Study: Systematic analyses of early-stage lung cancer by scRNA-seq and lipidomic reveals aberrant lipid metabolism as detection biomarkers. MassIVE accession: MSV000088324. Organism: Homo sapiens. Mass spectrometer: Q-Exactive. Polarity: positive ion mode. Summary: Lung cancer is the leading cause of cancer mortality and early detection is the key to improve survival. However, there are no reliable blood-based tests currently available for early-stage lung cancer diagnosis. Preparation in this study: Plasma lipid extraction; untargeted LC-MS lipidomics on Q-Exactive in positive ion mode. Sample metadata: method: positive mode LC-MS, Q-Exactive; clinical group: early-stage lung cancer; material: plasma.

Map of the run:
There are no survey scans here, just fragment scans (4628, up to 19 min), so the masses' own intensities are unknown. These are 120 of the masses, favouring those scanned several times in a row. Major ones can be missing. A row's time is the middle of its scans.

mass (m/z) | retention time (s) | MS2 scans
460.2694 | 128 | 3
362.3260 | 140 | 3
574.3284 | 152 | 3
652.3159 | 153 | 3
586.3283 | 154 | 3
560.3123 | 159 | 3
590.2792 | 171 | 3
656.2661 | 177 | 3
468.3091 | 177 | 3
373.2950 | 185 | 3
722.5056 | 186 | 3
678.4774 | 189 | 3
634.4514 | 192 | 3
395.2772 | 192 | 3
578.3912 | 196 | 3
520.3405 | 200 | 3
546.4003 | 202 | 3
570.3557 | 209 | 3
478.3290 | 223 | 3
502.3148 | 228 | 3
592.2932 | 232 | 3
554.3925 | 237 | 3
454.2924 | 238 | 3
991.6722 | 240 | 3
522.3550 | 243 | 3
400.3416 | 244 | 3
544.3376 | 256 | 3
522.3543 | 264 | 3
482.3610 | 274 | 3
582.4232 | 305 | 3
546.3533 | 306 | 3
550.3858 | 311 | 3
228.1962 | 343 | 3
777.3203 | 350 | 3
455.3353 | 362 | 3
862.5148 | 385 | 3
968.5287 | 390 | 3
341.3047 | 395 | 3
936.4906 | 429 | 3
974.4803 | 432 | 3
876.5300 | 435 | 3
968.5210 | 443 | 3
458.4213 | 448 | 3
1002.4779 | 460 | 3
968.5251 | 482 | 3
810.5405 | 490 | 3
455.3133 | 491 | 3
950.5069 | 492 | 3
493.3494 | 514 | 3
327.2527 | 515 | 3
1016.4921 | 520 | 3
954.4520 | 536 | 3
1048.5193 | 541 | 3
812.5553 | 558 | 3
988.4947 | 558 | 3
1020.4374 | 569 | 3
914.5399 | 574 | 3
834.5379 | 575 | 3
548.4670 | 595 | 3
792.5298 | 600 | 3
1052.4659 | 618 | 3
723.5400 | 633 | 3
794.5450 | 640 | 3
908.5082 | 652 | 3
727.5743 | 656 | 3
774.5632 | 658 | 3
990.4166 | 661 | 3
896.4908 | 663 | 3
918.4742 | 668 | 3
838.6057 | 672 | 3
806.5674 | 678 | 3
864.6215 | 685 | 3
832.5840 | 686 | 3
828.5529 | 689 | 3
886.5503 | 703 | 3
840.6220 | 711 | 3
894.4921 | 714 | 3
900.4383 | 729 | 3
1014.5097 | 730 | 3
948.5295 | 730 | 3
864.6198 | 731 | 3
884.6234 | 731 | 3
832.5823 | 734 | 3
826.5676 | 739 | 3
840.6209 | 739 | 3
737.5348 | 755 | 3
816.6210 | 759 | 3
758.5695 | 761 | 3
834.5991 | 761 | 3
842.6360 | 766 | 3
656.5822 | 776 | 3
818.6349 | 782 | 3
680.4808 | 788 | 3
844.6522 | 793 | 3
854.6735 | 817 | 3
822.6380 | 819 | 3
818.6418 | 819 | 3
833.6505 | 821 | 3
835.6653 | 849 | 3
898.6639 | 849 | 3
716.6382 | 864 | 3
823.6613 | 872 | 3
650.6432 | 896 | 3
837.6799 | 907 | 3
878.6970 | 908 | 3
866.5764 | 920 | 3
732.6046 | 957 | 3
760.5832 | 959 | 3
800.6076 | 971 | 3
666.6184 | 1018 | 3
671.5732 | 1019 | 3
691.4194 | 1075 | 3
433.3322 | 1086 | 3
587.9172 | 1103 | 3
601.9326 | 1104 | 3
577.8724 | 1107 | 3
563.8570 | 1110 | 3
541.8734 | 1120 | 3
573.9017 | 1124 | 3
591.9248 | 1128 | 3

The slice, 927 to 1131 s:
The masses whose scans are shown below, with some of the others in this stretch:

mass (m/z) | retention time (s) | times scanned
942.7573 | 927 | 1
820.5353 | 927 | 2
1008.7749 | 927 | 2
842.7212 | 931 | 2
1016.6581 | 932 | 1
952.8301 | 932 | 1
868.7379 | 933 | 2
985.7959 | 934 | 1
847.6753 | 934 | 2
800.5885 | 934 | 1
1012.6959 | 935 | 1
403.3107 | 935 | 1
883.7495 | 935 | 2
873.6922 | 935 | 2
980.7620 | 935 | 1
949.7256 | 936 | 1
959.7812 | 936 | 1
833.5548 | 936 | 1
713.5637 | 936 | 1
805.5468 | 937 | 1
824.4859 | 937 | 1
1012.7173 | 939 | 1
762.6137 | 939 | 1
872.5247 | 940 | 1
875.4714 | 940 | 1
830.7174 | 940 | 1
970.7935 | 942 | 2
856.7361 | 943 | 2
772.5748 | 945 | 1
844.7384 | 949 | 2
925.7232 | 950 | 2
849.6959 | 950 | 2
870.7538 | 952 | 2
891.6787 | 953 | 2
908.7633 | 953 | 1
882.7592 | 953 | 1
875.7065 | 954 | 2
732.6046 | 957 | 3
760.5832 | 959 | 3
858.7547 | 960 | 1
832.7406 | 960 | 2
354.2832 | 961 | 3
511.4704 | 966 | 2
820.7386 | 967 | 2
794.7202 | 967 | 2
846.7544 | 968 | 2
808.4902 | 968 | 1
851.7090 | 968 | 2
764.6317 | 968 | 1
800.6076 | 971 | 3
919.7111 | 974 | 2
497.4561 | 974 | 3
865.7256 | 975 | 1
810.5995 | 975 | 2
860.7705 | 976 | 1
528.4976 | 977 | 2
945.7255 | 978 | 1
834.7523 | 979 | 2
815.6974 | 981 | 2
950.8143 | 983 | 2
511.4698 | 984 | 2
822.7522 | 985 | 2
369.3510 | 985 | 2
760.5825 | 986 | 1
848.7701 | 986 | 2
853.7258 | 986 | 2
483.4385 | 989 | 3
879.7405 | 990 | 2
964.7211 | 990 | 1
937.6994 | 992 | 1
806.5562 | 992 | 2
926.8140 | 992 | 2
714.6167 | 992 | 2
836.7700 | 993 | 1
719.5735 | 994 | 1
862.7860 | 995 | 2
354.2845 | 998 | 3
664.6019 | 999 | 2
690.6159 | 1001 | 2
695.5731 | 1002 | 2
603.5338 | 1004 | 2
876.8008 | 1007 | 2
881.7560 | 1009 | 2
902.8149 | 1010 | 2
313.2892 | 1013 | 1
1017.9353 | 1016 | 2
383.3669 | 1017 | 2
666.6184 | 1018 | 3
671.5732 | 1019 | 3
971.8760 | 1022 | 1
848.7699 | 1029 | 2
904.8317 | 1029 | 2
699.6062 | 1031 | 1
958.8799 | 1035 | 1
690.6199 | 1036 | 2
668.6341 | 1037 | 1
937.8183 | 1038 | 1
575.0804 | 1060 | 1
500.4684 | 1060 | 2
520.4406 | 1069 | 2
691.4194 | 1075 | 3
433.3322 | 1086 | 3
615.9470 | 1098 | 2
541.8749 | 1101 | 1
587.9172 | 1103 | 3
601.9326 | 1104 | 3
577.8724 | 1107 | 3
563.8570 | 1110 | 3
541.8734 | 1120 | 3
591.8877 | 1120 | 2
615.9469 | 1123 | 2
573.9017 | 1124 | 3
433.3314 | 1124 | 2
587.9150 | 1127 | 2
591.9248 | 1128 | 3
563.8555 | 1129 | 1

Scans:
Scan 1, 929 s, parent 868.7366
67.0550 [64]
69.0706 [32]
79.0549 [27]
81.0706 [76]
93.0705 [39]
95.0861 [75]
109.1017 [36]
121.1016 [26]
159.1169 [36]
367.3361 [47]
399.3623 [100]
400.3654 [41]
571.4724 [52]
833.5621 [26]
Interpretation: [M+NH4]+ of TG 52:6, C55H94O6 (rule-based lipid annotation).
Fragment ions:
67.0550 C5H7+
69.0706 C5H9+
79.0549 C6H7+
81.0706 C6H9+
93.0705 C7H9+
95.0861 C7H11+
109.1017 C8H13+
121.1016 C9H13+
159.1169 C12H15+
367.3361 C27H43+
399.3623 C28H47O+
571.4724 C37H63O4+

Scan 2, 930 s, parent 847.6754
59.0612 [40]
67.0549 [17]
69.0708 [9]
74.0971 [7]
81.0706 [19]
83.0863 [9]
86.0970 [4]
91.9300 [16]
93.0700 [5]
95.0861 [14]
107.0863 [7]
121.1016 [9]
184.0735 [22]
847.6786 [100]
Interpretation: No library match. No confident formula. Low-mass fragments fit 121.1016 C9H13+, 107.0863 C8H11+, 95.0861 C7H11+, 93.0700 C7H9+, 86.0970 C5H12N+, 83.0863 C6H11+, 81.0706 C6H9+, 74.0971 C4H12N+, 69.0708 C5H9+, 67.0549 C5H7+, 59.0612 C2H7N2+.

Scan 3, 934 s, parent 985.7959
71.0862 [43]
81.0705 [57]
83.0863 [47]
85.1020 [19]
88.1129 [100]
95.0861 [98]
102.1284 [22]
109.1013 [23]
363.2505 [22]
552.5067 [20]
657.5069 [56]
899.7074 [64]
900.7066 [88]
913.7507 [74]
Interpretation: Tentative composition C63H105N2O6+. This ion alone may not settle the call.
Fragment ions:
71.0862 C5H11+
81.0705 C6H9+
83.0863 C6H11+
85.1020 C6H13+
88.1129 C5H14N+
95.0861 C7H11+
102.1284 C6H16N+
109.1013 C8H13+
363.2505 C17H35N2O6+
552.5067 C37H64N2O+•
899.7074 C58H93NO6+•
900.7066 C58H94NO6+ (C5H11N lost)
913.7507 C60H99NO5+•

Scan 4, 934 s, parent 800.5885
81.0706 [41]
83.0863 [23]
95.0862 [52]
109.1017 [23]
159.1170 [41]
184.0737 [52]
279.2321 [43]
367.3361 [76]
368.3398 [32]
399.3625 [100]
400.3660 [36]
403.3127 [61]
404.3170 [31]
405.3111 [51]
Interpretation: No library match. No confident formula. Low-mass fragments fit 109.1017 C8H13+, 95.0862 C7H11+, 83.0863 C6H11+, 81.0706 C6H9+.

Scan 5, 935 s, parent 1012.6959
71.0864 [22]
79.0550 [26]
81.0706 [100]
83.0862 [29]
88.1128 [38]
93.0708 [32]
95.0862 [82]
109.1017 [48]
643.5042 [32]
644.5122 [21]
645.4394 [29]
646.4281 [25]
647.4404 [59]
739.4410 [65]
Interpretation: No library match. No confident formula. Low-mass fragments fit 109.1017 C8H13+, 95.0862 C7H11+, 93.0708 C7H9+, 88.1128 C5H14N+, 83.0862 C6H11+, 81.0706 C6H9+, 79.0550 C6H7+, 71.0864 C5H11+.

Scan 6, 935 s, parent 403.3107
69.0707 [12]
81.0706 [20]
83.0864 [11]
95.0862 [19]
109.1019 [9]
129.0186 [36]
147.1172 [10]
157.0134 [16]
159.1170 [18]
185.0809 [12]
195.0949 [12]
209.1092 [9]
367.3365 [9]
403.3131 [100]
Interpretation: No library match. No confident formula. Precursor loses HCl to 367.3365. Low-mass fragments fit 147.1172 C11H15+, 109.1019 C8H13+, 95.0862 C7H11+, 83.0864 C6H11+, 81.0706 C6H9+, 69.0707 C5H9+.

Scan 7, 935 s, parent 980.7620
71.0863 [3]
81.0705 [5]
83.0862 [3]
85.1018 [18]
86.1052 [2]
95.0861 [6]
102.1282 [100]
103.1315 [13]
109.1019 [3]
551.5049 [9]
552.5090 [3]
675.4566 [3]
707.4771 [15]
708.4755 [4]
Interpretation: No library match. No confident formula. Low-mass fragments fit 102.1282 C6H16N+, 95.0861 C7H11+, 85.1018 C6H13+.

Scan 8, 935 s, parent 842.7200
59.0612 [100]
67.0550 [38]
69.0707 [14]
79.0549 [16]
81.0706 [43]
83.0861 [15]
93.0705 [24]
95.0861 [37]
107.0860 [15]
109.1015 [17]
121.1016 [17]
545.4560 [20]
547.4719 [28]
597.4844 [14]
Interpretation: Level 3: TG 50:5 | C53H92O6 | [M+NH4]+.
Fragment ions:
67.0550 C5H7+
69.0707 C5H9+
79.0549 C6H7+
81.0706 C6H9+
83.0861 C6H11+
93.0705 C7H9+
95.0861 C7H11+
107.0860 C8H11+
109.1015 C8H13+
121.1016 C9H13+
545.4560 C35H61O4+
547.4719 C35H63O4+

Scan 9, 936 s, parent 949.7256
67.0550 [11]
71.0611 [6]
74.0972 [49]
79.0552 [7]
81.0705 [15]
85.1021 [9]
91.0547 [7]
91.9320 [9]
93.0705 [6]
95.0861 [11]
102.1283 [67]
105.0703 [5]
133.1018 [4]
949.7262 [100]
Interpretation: Tentative composition C61H98NaO6+. A better scan would help confirm this.

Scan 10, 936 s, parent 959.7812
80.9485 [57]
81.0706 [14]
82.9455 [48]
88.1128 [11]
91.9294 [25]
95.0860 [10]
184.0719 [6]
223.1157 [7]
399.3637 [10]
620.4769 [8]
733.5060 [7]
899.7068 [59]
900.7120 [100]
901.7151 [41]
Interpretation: Tentative composition C61H103N2O6+. This ion alone may not settle the call.
Fragment ions:
81.0706 C6H9+
88.1128 C5H14N+
95.0860 C7H11+
399.3637 C28H47O+
899.7068 C58H93NO6+•
900.7120 C58H94NO6+ (C3H9N lost)

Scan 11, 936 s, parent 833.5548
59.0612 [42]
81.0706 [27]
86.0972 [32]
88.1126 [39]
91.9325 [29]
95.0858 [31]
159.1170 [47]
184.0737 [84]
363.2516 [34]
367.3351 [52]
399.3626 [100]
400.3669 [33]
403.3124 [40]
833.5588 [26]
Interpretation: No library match. No confident formula. Low-mass fragments fit 159.1170 C12H15+, 95.0858 C7H11+, 88.1126 C5H14N+, 86.0972 C5H12N+, 81.0706 C6H9+, 59.0612 C2H7N2+.

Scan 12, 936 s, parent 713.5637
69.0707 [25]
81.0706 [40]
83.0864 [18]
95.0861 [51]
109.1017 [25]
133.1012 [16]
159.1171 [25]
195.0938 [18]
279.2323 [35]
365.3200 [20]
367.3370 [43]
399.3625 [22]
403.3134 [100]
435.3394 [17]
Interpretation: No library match. Ranked ion formulas (unconfirmed): C45H78O4P+, score 0.13. Low-mass fragments fit 159.1171 C12H15+, 109.1017 C8H13+, 95.0861 C7H11+, 83.0864 C6H11+, 81.0706 C6H9+, 69.0707 C5H9+.

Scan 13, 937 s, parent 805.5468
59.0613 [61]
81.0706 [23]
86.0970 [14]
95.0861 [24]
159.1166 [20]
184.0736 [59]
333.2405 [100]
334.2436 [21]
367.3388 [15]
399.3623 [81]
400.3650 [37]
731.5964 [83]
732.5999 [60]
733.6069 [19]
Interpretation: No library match. No confident formula. Low-mass fragments fit 95.0861 C7H11+, 86.0970 C5H12N+, 81.0706 C6H9+, 59.0613 C2H7N2+.

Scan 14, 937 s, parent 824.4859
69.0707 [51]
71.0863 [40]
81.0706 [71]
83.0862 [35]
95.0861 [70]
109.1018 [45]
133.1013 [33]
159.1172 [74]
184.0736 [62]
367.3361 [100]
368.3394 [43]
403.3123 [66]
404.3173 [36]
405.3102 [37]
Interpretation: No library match. No confident formula. Low-mass fragments fit 159.1172 C12H15+, 133.1013 C10H13+, 109.1018 C8H13+, 95.0861 C7H11+, 83.0862 C6H11+, 81.0706 C6H9+, 71.0863 C5H11+, 69.0707 C5H9+.

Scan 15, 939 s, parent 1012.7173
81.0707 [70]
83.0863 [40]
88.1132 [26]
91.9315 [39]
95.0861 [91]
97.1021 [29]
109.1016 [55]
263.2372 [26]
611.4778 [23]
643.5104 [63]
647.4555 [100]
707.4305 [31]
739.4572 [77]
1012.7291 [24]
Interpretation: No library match. No confident formula. Low-mass fragments fit 109.1016 C8H13+, 97.1021 C7H13+, 95.0861 C7H11+, 88.1132 C5H14N+, 83.0863 C6H11+, 81.0707 C6H9+.

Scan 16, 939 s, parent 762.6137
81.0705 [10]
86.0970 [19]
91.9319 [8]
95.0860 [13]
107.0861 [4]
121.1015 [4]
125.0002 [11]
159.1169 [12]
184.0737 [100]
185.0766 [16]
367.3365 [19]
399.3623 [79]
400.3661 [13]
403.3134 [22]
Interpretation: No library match. No confident formula. Low-mass fragments fit 95.0860 C7H11+, 86.0970 C5H12N+, 81.0705 C6H9+.

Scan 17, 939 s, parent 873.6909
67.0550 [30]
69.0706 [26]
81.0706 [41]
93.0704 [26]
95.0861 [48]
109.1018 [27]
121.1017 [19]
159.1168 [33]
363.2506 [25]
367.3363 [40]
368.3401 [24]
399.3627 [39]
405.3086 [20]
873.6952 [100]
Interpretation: Elutes with scan 1, and the two masses fit one molecule, C55H94O6, as [M+NH4]+ there and [M+Na]+ here. So this ion is probably C55H94NaO6+.
Fragment ions:
67.0550 C5H7+
69.0706 C5H9+
81.0706 C6H9+
93.0704 C7H9+
95.0861 C7H11+
109.1018 C8H13+
121.1017 C9H13+
159.1168 C12H15+
363.2506 C20H36NaO4+
873.6952 precursor

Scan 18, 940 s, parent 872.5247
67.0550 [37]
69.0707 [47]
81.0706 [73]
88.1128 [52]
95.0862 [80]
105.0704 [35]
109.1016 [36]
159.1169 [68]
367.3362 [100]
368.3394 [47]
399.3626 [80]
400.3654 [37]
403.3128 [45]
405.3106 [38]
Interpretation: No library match. No confident formula. Low-mass fragments fit 109.1016 C8H13+, 105.0704 C8H9+, 95.0862 C7H11+, 88.1128 C5H14N+, 81.0706 C6H9+, 69.0707 C5H9+, 67.0550 C5H7+.

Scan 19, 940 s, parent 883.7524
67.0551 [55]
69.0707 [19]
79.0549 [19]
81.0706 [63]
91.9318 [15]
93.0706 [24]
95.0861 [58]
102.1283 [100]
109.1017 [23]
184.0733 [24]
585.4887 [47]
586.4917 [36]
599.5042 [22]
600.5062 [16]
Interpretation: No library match. No confident formula. Low-mass fragments fit 109.1017 C8H13+, 102.1283 C6H16N+, 95.0861 C7H11+, 93.0706 C7H9+, 81.0706 C6H9+, 79.0549 C6H7+, 69.0707 C5H9+, 67.0551 C5H7+.

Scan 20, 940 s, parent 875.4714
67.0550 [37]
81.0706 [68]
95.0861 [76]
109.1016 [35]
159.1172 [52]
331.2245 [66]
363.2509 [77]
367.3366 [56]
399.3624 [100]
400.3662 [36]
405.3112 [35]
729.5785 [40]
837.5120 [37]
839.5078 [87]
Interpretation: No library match. No confident formula. Low-mass fragments fit 159.1172 C12H15+, 109.1016 C8H13+, 95.0861 C7H11+, 81.0706 C6H9+, 67.0550 C5H7+.

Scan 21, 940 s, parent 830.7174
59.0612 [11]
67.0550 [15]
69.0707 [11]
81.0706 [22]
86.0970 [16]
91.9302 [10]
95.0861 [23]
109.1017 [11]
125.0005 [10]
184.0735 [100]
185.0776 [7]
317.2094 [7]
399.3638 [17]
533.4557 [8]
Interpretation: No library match. No confident formula. Low-mass fragments fit 109.1017 C8H13+, 95.0861 C7H11+, 86.0970 C5H12N+, 81.0706 C6H9+, 69.0707 C5H9+, 67.0550 C5H7+, 59.0612 C2H7N2+.

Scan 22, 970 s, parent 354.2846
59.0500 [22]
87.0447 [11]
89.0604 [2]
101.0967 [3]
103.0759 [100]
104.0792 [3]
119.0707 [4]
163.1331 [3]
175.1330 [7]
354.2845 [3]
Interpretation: Likely formula C17H36O6 ([M+NH4]+, ion C17H40NO6+). Class: Organooxygen compounds.
Possible structures for C17H36O6 [M+NH4]+ (probability):
CCCCOCCOCCOCOCCOCCOCCCC (0.42)
none of these (0.58)
Fragment ions:
59.0500 C3H7O+
87.0447 C4H7O2+
103.0759 C5H11O2+
175.1330 C9H19O3+
354.2845 precursor

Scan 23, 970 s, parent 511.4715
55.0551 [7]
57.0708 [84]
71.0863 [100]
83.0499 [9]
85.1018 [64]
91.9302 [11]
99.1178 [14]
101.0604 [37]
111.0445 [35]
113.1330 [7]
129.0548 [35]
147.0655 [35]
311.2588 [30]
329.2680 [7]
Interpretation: The ion is C32H63O4+. Class: Fatty Acyls.
Fragment ions:
55.0551 C4H7+
57.0708 C4H9+
71.0863 C5H11+
83.0499 C5H7O+
85.1018 C6H13+
99.1178 C7H15+
101.0604 C5H9O2+
111.0445 C6H7O2+
113.1330 C8H17+
129.0548 C6H9O3+
147.0655 C6H11O4+
311.2588 C19H35O3+
329.2680 C19H37O4+

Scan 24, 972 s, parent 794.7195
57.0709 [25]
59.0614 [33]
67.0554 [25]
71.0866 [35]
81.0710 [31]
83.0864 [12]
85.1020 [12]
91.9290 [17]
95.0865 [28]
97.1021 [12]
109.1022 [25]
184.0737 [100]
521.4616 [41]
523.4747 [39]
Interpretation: Formula only (level 4): ion C49H96NO6+; adduct uncertain.
Fragment ions:
57.0709 C4H9+
67.0554 C5H7+
71.0866 C5H11+
81.0710 C6H9+
83.0864 C6H11+
85.1020 C6H13+
95.0865 C7H11+
97.1021 C7H13+
109.1022 C8H13+
521.4616 C33H61O4+
523.4747 C33H63O4+

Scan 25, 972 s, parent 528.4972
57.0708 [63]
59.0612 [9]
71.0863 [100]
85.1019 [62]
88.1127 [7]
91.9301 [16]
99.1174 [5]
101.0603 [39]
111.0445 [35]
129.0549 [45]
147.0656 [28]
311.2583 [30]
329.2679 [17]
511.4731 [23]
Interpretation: The ion is C32H66NO4+. Class: Fatty Acyls.
Fragment ions:
57.0708 C4H9+
71.0863 C5H11+
85.1019 C6H13+
99.1174 C7H15+
101.0603 C5H9O2+
111.0445 C6H7O2+
129.0549 C6H9O3+
147.0656 C6H11O4+
329.2679 C19H37O4+
511.4731 C32H63O4+ (NH3 lost)

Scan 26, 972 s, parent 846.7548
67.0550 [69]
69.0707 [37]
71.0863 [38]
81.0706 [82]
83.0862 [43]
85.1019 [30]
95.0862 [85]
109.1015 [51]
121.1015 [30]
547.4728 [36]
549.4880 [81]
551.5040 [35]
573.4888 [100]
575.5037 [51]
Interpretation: Lipid: TG 50:3 (C53H96O6, [M+NH4]+).
Fragment ions:
67.0550 C5H7+
69.0707 C5H9+
71.0863 C5H11+
81.0706 C6H9+
83.0862 C6H11+
85.1019 C6H13+
95.0862 C7H11+
109.1015 C8H13+
121.1015 C9H13+
547.4728 C35H63O4+
549.4880 C35H65O4+
551.5040 C35H67O4+
573.4888 C37H65O4+
575.5037 C37H67O4+

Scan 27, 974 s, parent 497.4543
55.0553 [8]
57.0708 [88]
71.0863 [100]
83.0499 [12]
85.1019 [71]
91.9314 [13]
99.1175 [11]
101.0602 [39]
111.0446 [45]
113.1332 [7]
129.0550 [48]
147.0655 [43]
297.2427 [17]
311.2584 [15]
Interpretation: The ion is C31H61O4+. Class: Fatty Acyls.
Fragment ions:
55.0553 C4H7+
57.0708 C4H9+
71.0863 C5H11+
83.0499 C5H7O+
85.1019 C6H13+
99.1175 C7H15+
101.0602 C5H9O2+
111.0446 C6H7O2+
113.1332 C8H17+
129.0550 C6H9O3+
147.0655 C6H11O4+
297.2427 C18H33O3+
311.2584 C19H35O3+

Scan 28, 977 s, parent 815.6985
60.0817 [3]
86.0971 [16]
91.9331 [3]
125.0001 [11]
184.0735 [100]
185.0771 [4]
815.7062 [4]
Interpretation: Lipid: SM 42:1;O2 (C47H95N2O6P, [M+H]+).
Fragment ions:
86.0971 C5H12N+
125.0001 C2H6O4P+
184.0735 C5H15NO4P+
815.7062 precursor

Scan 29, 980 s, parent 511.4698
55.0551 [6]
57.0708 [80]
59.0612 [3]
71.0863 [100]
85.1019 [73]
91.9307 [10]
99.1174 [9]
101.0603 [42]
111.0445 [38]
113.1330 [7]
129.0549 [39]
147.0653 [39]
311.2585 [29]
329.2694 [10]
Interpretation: The ion is C32H63O4+. Class: Fatty Acyls.
Fragment ions:
55.0551 C4H7+
57.0708 C4H9+
71.0863 C5H11+
85.1019 C6H13+
99.1174 C7H15+
101.0603 C5H9O2+
111.0445 C6H7O2+
113.1330 C8H17+
129.0549 C6H9O3+
147.0653 C6H11O4+
311.2585 C19H35O3+
329.2694 C19H37O4+

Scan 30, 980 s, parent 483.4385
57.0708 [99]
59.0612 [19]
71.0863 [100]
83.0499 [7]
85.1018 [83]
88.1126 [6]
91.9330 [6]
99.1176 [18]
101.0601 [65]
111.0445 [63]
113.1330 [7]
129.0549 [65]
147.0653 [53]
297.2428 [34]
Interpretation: Likely formula C30H58O4 ([M+H]+, ion C30H59O4+). Class: Fatty Acyls.
Possible structures for C30H58O4 [M+H]+ (probability):
bis(10-methylundecyl) hexanedioate, CC(C)CCCCCCCCCOC(=O)CCCCC(=O)OCCCCCCCCCC(C)C (0.24)
didodecyl hexanedioate, CCCCCCCCCCCCOC(=O)CCCCC(=O)OCCCCCCCCCCCC (0.09)
bis(2-ethyldecyl) hexanedioate, CCCCCCCCC(CC)COC(=O)CCCCC(=O)OCC(CC)CCCCCCCC (0.05)
bis(2-butyloctyl) hexanedioate, CCCCCCC(CCCC)COC(=O)CCCCC(=O)OCC(CCCC)CCCCCC (0.04)
none of these (0.58)
Fragment ions:
57.0708 C4H9+
71.0863 C5H11+
83.0499 C5H7O+
85.1018 C6H13+
99.1176 C7H15+
101.0601 C5H9O2+
111.0445 C6H7O2+
113.1330 C8H17+
129.0549 C6H9O3+
147.0653 C6H11O4+
297.2428 C18H33O3+

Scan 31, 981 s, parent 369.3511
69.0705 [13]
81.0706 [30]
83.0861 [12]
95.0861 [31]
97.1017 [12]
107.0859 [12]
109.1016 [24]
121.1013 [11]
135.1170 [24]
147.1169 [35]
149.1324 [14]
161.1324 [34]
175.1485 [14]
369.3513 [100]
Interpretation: The ion is C27H45+. Class: Steroids and steroid derivatives.
Fragment ions:
69.0705 C5H9+
81.0706 C6H9+
83.0861 C6H11+
95.0861 C7H11+
97.1017 C7H13+
107.0859 C8H11+
109.1016 C8H13+
121.1013 C9H13+
135.1170 C10H15+
147.1169 C11H15+
149.1324 C11H17+
161.1324 C12H17+
175.1485 C13H19+
369.3513 precursor

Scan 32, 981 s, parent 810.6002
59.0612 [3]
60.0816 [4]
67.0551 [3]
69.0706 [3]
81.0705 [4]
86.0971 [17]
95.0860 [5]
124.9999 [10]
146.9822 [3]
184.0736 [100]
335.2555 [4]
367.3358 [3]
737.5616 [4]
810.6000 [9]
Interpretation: Likely formula C46H84NO8P ([M+H]+, ion C46H85NO8P+). Class: Glycerophospholipids.
Fragment ions:
86.0971 C5H12N+
95.0860 C7H11+
124.9999 C2H6O4P+
184.0736 C5H15NO4P+
810.6000 precursor

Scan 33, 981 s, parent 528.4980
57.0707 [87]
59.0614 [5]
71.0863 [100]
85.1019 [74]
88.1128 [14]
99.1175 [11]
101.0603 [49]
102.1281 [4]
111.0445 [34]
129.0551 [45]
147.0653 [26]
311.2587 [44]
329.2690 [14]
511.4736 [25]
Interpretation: The ion is C32H66NO4+. Class: Fatty Acyls.
Fragment ions:
57.0707 C4H9+
71.0863 C5H11+
85.1019 C6H13+
99.1175 C7H15+
101.0603 C5H9O2+
111.0445 C6H7O2+
129.0551 C6H9O3+
147.0653 C6H11O4+
329.2690 C19H37O4+
511.4736 C32H63O4+ (NH3 lost)

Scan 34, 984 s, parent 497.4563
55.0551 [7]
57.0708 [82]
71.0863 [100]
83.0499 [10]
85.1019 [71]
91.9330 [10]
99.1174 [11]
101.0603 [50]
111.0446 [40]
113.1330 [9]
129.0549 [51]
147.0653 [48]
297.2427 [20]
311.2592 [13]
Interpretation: The ion is C31H61O4+. Class: Fatty Acyls.
Fragment ions:
55.0551 C4H7+
57.0708 C4H9+
71.0863 C5H11+
83.0499 C5H7O+
85.1019 C6H13+
99.1174 C7H15+
101.0603 C5H9O2+
111.0446 C6H7O2+
113.1330 C8H17+
129.0549 C6H9O3+
147.0653 C6H11O4+
297.2427 C18H33O3+
311.2592 C19H35O3+

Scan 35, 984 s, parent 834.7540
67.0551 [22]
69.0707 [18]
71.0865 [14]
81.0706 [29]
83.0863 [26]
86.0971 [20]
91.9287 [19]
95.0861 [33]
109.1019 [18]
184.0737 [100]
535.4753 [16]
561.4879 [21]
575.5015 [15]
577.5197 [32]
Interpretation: Precursor ion composition C52H100NO6+; no structure assigned.
Fragment ions:
67.0551 C5H7+
69.0707 C5H9+
71.0865 C5H11+
81.0706 C6H9+
83.0863 C6H11+
86.0971 C5H12N+
95.0861 C7H11+
109.1019 C8H13+
535.4753 C34H63O4+
561.4879 C36H65O4+
575.5015 C37H67O4+
577.5197 C37H69O4+

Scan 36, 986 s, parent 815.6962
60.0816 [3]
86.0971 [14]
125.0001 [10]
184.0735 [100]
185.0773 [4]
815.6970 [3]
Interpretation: Fragments are those of a sphingomyelin. Mass fits SM 42:1;O2, C47H95N2O6P, as [M+H]+.
Fragment ions:
86.0971 C5H12N+
125.0001 C2H6O4P+
184.0735 C5H15NO4P+
815.6970 precursor

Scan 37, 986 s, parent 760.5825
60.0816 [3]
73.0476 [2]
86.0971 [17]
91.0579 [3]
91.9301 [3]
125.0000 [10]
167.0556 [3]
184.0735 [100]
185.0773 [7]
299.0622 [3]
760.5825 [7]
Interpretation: PC 34:1, C42H82NO8P, [M+H]+; phosphatidylcholine by its class-specific fragments.
Fragment ions:
86.0971 C5H12N+
125.0000 C2H6O4P+
184.0735 C5H15NO4P+
760.5825 precursor

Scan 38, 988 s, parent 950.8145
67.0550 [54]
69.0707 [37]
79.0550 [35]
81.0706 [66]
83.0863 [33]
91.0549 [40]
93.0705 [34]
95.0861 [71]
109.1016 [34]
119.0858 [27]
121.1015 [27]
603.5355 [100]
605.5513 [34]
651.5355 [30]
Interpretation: Level 3: TG 58:7 | C61H104O6 | [M+NH4]+.
Fragment ions:
67.0550 C5H7+
69.0707 C5H9+
79.0550 C6H7+
81.0706 C6H9+
83.0863 C6H11+
91.0549 C7H7+
93.0705 C7H9+
95.0861 C7H11+
109.1016 C8H13+
119.0858 C9H11+
121.1015 C9H13+
603.5355 C39H71O4+
605.5513 C39H73O4+
651.5355 C43H71O4+

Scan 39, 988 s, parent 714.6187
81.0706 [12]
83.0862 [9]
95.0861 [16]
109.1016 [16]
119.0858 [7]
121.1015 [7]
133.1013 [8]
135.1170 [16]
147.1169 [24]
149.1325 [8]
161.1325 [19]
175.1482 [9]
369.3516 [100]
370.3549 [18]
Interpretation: [M+NH4]+ of CE 22:6, C49H76O2 (rule-based lipid annotation).
Fragment ions:
81.0706 C6H9+
83.0862 C6H11+
95.0861 C7H11+
109.1016 C8H13+
119.0858 C9H11+
121.1015 C9H13+
133.1013 C10H13+
135.1170 C10H15+
147.1169 C11H15+
149.1325 C11H17+
161.1325 C12H17+
175.1482 C13H19+
369.3516 C27H45+

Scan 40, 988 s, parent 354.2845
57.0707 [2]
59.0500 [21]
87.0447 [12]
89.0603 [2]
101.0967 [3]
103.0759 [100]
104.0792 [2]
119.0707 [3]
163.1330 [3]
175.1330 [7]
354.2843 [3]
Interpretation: Likely formula C17H36O6 ([M+NH4]+, ion C17H40NO6+). Class: Organooxygen compounds.
Possible structures for C17H36O6 [M+NH4]+ (probability):
CCCCOCCOCCOCOCCOCCOCCCC (0.42)
none of these (0.58)
Fragment ions:
59.0500 C3H7O+
87.0447 C4H7O2+
103.0759 C5H11O2+
175.1330 C9H19O3+
354.2843 precursor

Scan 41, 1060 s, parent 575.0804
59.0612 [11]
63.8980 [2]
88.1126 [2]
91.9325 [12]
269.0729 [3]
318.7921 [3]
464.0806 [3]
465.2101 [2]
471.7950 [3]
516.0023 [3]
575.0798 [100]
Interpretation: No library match. No confident formula. Low-mass fragments fit 88.1126 C5H14N+, 59.0612 C2H7N2+.

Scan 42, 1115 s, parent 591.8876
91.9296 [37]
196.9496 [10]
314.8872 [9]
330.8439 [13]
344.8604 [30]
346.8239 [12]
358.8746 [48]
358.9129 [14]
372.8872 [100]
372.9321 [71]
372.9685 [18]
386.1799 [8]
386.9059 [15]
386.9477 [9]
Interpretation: Likely inorganic or metal-containing ion.

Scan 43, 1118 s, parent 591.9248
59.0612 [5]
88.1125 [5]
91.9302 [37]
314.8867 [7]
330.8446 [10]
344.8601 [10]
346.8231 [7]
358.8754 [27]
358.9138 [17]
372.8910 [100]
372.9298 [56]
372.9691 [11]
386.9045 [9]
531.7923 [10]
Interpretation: Likely inorganic or metal-containing ion.

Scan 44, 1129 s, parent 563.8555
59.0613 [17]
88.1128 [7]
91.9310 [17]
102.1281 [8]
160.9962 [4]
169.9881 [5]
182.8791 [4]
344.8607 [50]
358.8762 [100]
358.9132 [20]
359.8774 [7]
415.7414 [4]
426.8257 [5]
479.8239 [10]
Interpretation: Likely inorganic or metal-containing ion.

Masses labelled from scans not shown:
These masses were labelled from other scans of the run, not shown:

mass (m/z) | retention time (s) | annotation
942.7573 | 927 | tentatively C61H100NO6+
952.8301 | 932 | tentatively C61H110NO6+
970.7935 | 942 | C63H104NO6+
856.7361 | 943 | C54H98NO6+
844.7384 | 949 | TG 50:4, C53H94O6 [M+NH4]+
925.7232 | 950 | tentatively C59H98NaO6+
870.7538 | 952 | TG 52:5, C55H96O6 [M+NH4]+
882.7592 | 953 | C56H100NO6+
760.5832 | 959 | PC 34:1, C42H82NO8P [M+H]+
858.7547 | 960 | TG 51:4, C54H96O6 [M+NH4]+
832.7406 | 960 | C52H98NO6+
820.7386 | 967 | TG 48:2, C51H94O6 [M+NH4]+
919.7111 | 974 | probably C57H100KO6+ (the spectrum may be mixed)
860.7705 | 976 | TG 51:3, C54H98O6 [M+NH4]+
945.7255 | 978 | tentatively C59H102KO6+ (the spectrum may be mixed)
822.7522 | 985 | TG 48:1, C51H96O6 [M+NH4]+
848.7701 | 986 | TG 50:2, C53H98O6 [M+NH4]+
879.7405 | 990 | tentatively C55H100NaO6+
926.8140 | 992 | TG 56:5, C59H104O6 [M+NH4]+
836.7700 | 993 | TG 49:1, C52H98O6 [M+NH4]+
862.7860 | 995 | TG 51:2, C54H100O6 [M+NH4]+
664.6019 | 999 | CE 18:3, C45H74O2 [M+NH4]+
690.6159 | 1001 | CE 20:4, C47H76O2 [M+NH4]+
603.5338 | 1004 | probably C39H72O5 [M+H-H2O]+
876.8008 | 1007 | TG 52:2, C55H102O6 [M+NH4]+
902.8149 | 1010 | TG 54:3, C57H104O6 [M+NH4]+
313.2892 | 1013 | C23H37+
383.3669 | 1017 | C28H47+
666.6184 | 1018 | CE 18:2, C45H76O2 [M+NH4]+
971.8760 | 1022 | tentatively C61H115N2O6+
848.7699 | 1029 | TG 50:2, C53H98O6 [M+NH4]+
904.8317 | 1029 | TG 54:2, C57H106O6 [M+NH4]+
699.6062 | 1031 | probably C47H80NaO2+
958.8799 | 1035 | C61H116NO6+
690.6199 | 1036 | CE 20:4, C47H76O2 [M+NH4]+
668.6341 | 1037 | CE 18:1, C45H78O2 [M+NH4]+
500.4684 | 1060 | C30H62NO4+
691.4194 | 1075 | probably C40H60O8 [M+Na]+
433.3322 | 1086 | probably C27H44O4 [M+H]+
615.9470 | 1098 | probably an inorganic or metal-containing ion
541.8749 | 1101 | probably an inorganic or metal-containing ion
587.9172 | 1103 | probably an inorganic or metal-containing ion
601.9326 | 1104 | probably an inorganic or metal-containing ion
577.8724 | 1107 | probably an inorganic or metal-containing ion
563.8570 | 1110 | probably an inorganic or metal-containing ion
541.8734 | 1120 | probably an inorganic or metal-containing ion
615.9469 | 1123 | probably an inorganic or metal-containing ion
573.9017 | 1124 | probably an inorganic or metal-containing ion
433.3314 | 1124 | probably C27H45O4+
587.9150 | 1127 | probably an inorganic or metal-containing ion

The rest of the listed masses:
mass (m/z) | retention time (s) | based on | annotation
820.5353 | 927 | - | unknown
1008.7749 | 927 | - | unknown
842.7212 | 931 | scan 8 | TG 50:5, C53H92O6 [M+NH4]+
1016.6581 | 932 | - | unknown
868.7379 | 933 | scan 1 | TG 52:6, C55H94O6 [M+NH4]+
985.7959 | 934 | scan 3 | tentatively C63H105N2O6+
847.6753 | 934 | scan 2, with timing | probably [M+Na]+ of the molecule that gives 842.7212 (TG 50:5)
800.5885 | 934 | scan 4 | unknown
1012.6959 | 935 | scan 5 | unknown
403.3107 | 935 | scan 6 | unknown
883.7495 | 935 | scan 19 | unknown
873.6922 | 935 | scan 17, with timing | probably [M+Na]+ of the molecule that gives 868.7379 (TG 52:6)
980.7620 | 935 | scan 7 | unknown
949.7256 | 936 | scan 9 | tentatively C61H98NaO6+
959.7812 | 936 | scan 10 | tentatively C61H103N2O6+
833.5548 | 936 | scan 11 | unknown
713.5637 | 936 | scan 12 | unknown
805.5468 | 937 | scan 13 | unknown
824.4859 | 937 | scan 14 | unknown
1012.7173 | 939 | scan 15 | unknown
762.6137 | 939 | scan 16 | unknown
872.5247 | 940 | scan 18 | unknown
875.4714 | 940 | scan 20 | unknown
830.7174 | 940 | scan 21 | unknown
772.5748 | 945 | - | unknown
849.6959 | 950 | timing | probably [M+Na]+ of the molecule that gives 844.7384 (TG 50:4)
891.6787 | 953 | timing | probably [M+K]+ of the molecule that gives 870.7538 (TG 52:5)
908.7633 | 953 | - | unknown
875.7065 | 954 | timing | probably [M+Na]+ of the molecule that gives 870.7538 (TG 52:5)
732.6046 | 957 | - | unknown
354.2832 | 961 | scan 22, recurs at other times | probably C17H36O6 [M+NH4]+ (perhaps background, or a peak's tail)
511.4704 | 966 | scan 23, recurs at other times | C32H63O4+ (perhaps background, or a peak's tail)
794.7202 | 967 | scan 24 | C49H96NO6+
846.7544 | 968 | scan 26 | TG 50:3, C53H96O6 [M+NH4]+
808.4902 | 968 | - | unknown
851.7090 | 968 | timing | probably [M+Na]+ of the molecule that gives 846.7544 (TG 50:3)
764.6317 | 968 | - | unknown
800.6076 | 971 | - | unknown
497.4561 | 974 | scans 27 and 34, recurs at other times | C31H61O4+ (perhaps background, or a peak's tail)
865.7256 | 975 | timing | probably [M+Na]+ of the molecule that gives 860.7705 (TG 51:3)
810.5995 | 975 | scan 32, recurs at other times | probably C46H84NO8P [M+H]+ (perhaps background, or a peak's tail)
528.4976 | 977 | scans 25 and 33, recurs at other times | C32H66NO4+ (perhaps background, or a peak's tail)
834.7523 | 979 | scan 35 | C52H100NO6+
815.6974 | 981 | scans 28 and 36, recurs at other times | SM 42:1;O2, C47H95N2O6P [M+H]+ (perhaps background, or a peak's tail)
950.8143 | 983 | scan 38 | TG 58:7, C61H104O6 [M+NH4]+
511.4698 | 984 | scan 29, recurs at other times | C32H63O4+ (perhaps background, or a peak's tail)
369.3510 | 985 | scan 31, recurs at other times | C27H45+ (perhaps background, or a peak's tail)
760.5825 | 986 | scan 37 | PC 34:1, C42H82NO8P [M+H]+
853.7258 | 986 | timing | probably [M+Na]+ of the molecule that gives 848.7701 (TG 50:2)
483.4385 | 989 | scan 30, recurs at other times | probably C30H58O4 [M+H]+ (perhaps background, or a peak's tail)
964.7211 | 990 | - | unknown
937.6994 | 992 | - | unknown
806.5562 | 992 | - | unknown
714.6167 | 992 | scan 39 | CE 22:6, C49H76O2 [M+NH4]+
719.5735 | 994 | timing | probably [M+Na]+ of the molecule that gives 714.6167 (CE 22:6)
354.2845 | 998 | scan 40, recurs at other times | probably C17H36O6 [M+NH4]+ (perhaps background, or a peak's tail)
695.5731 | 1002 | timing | probably [M+Na]+ of the molecule that gives 690.6159 (CE 20:4)
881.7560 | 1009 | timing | probably [M+Na]+ of the molecule that gives 876.8008 (TG 52:2)
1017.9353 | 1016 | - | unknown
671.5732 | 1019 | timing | probably [M+Na]+ of the molecule that gives 666.6184 (CE 18:2)
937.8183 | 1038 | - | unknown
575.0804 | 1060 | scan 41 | unknown
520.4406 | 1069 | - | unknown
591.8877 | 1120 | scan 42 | probably an inorganic or metal-containing ion
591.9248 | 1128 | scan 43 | probably an inorganic or metal-containing ion
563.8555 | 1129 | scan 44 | probably an inorganic or metal-containing ion

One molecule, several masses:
- At 931 s, 2 masses probably come from one molecule, TG 50:5 (C53H92O6): 842.7212 [M+NH4]+ and 847.6753 [M+Na]+.
- At 933 s, 2 masses probably come from one molecule, TG 52:6 (C55H94O6): 868.7379 [M+NH4]+ and 873.6922 [M+Na]+.
- At 949 s, 2 masses probably come from one molecule, TG 50:4 (C53H94O6): 844.7384 [M+NH4]+ and 849.6959 [M+Na]+.
- At 952 s, 3 masses probably come from one molecule, TG 52:5 (C55H96O6): 870.7538 [M+NH4]+, 875.7065 [M+Na]+ and 891.6787 [M+K]+.
- At 968 s, 2 masses probably come from one molecule, TG 50:3 (C53H96O6): 846.7544 [M+NH4]+ and 851.7090 [M+Na]+.
- At 976 s, 2 masses probably come from one molecule, TG 51:3 (C54H98O6): 860.7705 [M+NH4]+ and 865.7256 [M+Na]+.
- At 986 s, 2 masses probably come from one molecule, TG 50:2 (C53H98O6): 848.7701 [M+NH4]+ and 853.7258 [M+Na]+.
- At 992 s, 2 masses probably come from one molecule, CE 22:6 (C49H76O2): 714.6167 [M+NH4]+ and 719.5735 [M+Na]+.
- At 1001 s, 2 masses probably come from one molecule, CE 20:4 (C47H76O2): 690.6159 [M+NH4]+ and 695.5731 [M+Na]+.
- At 1007 s, 2 masses probably come from one molecule, TG 52:2 (C55H102O6): 876.8008 [M+NH4]+ and 881.7560 [M+Na]+.
- At 1018 s, 2 masses probably come from one molecule, CE 18:2 (C45H76O2): 666.6184 [M+NH4]+ and 671.5732 [M+Na]+.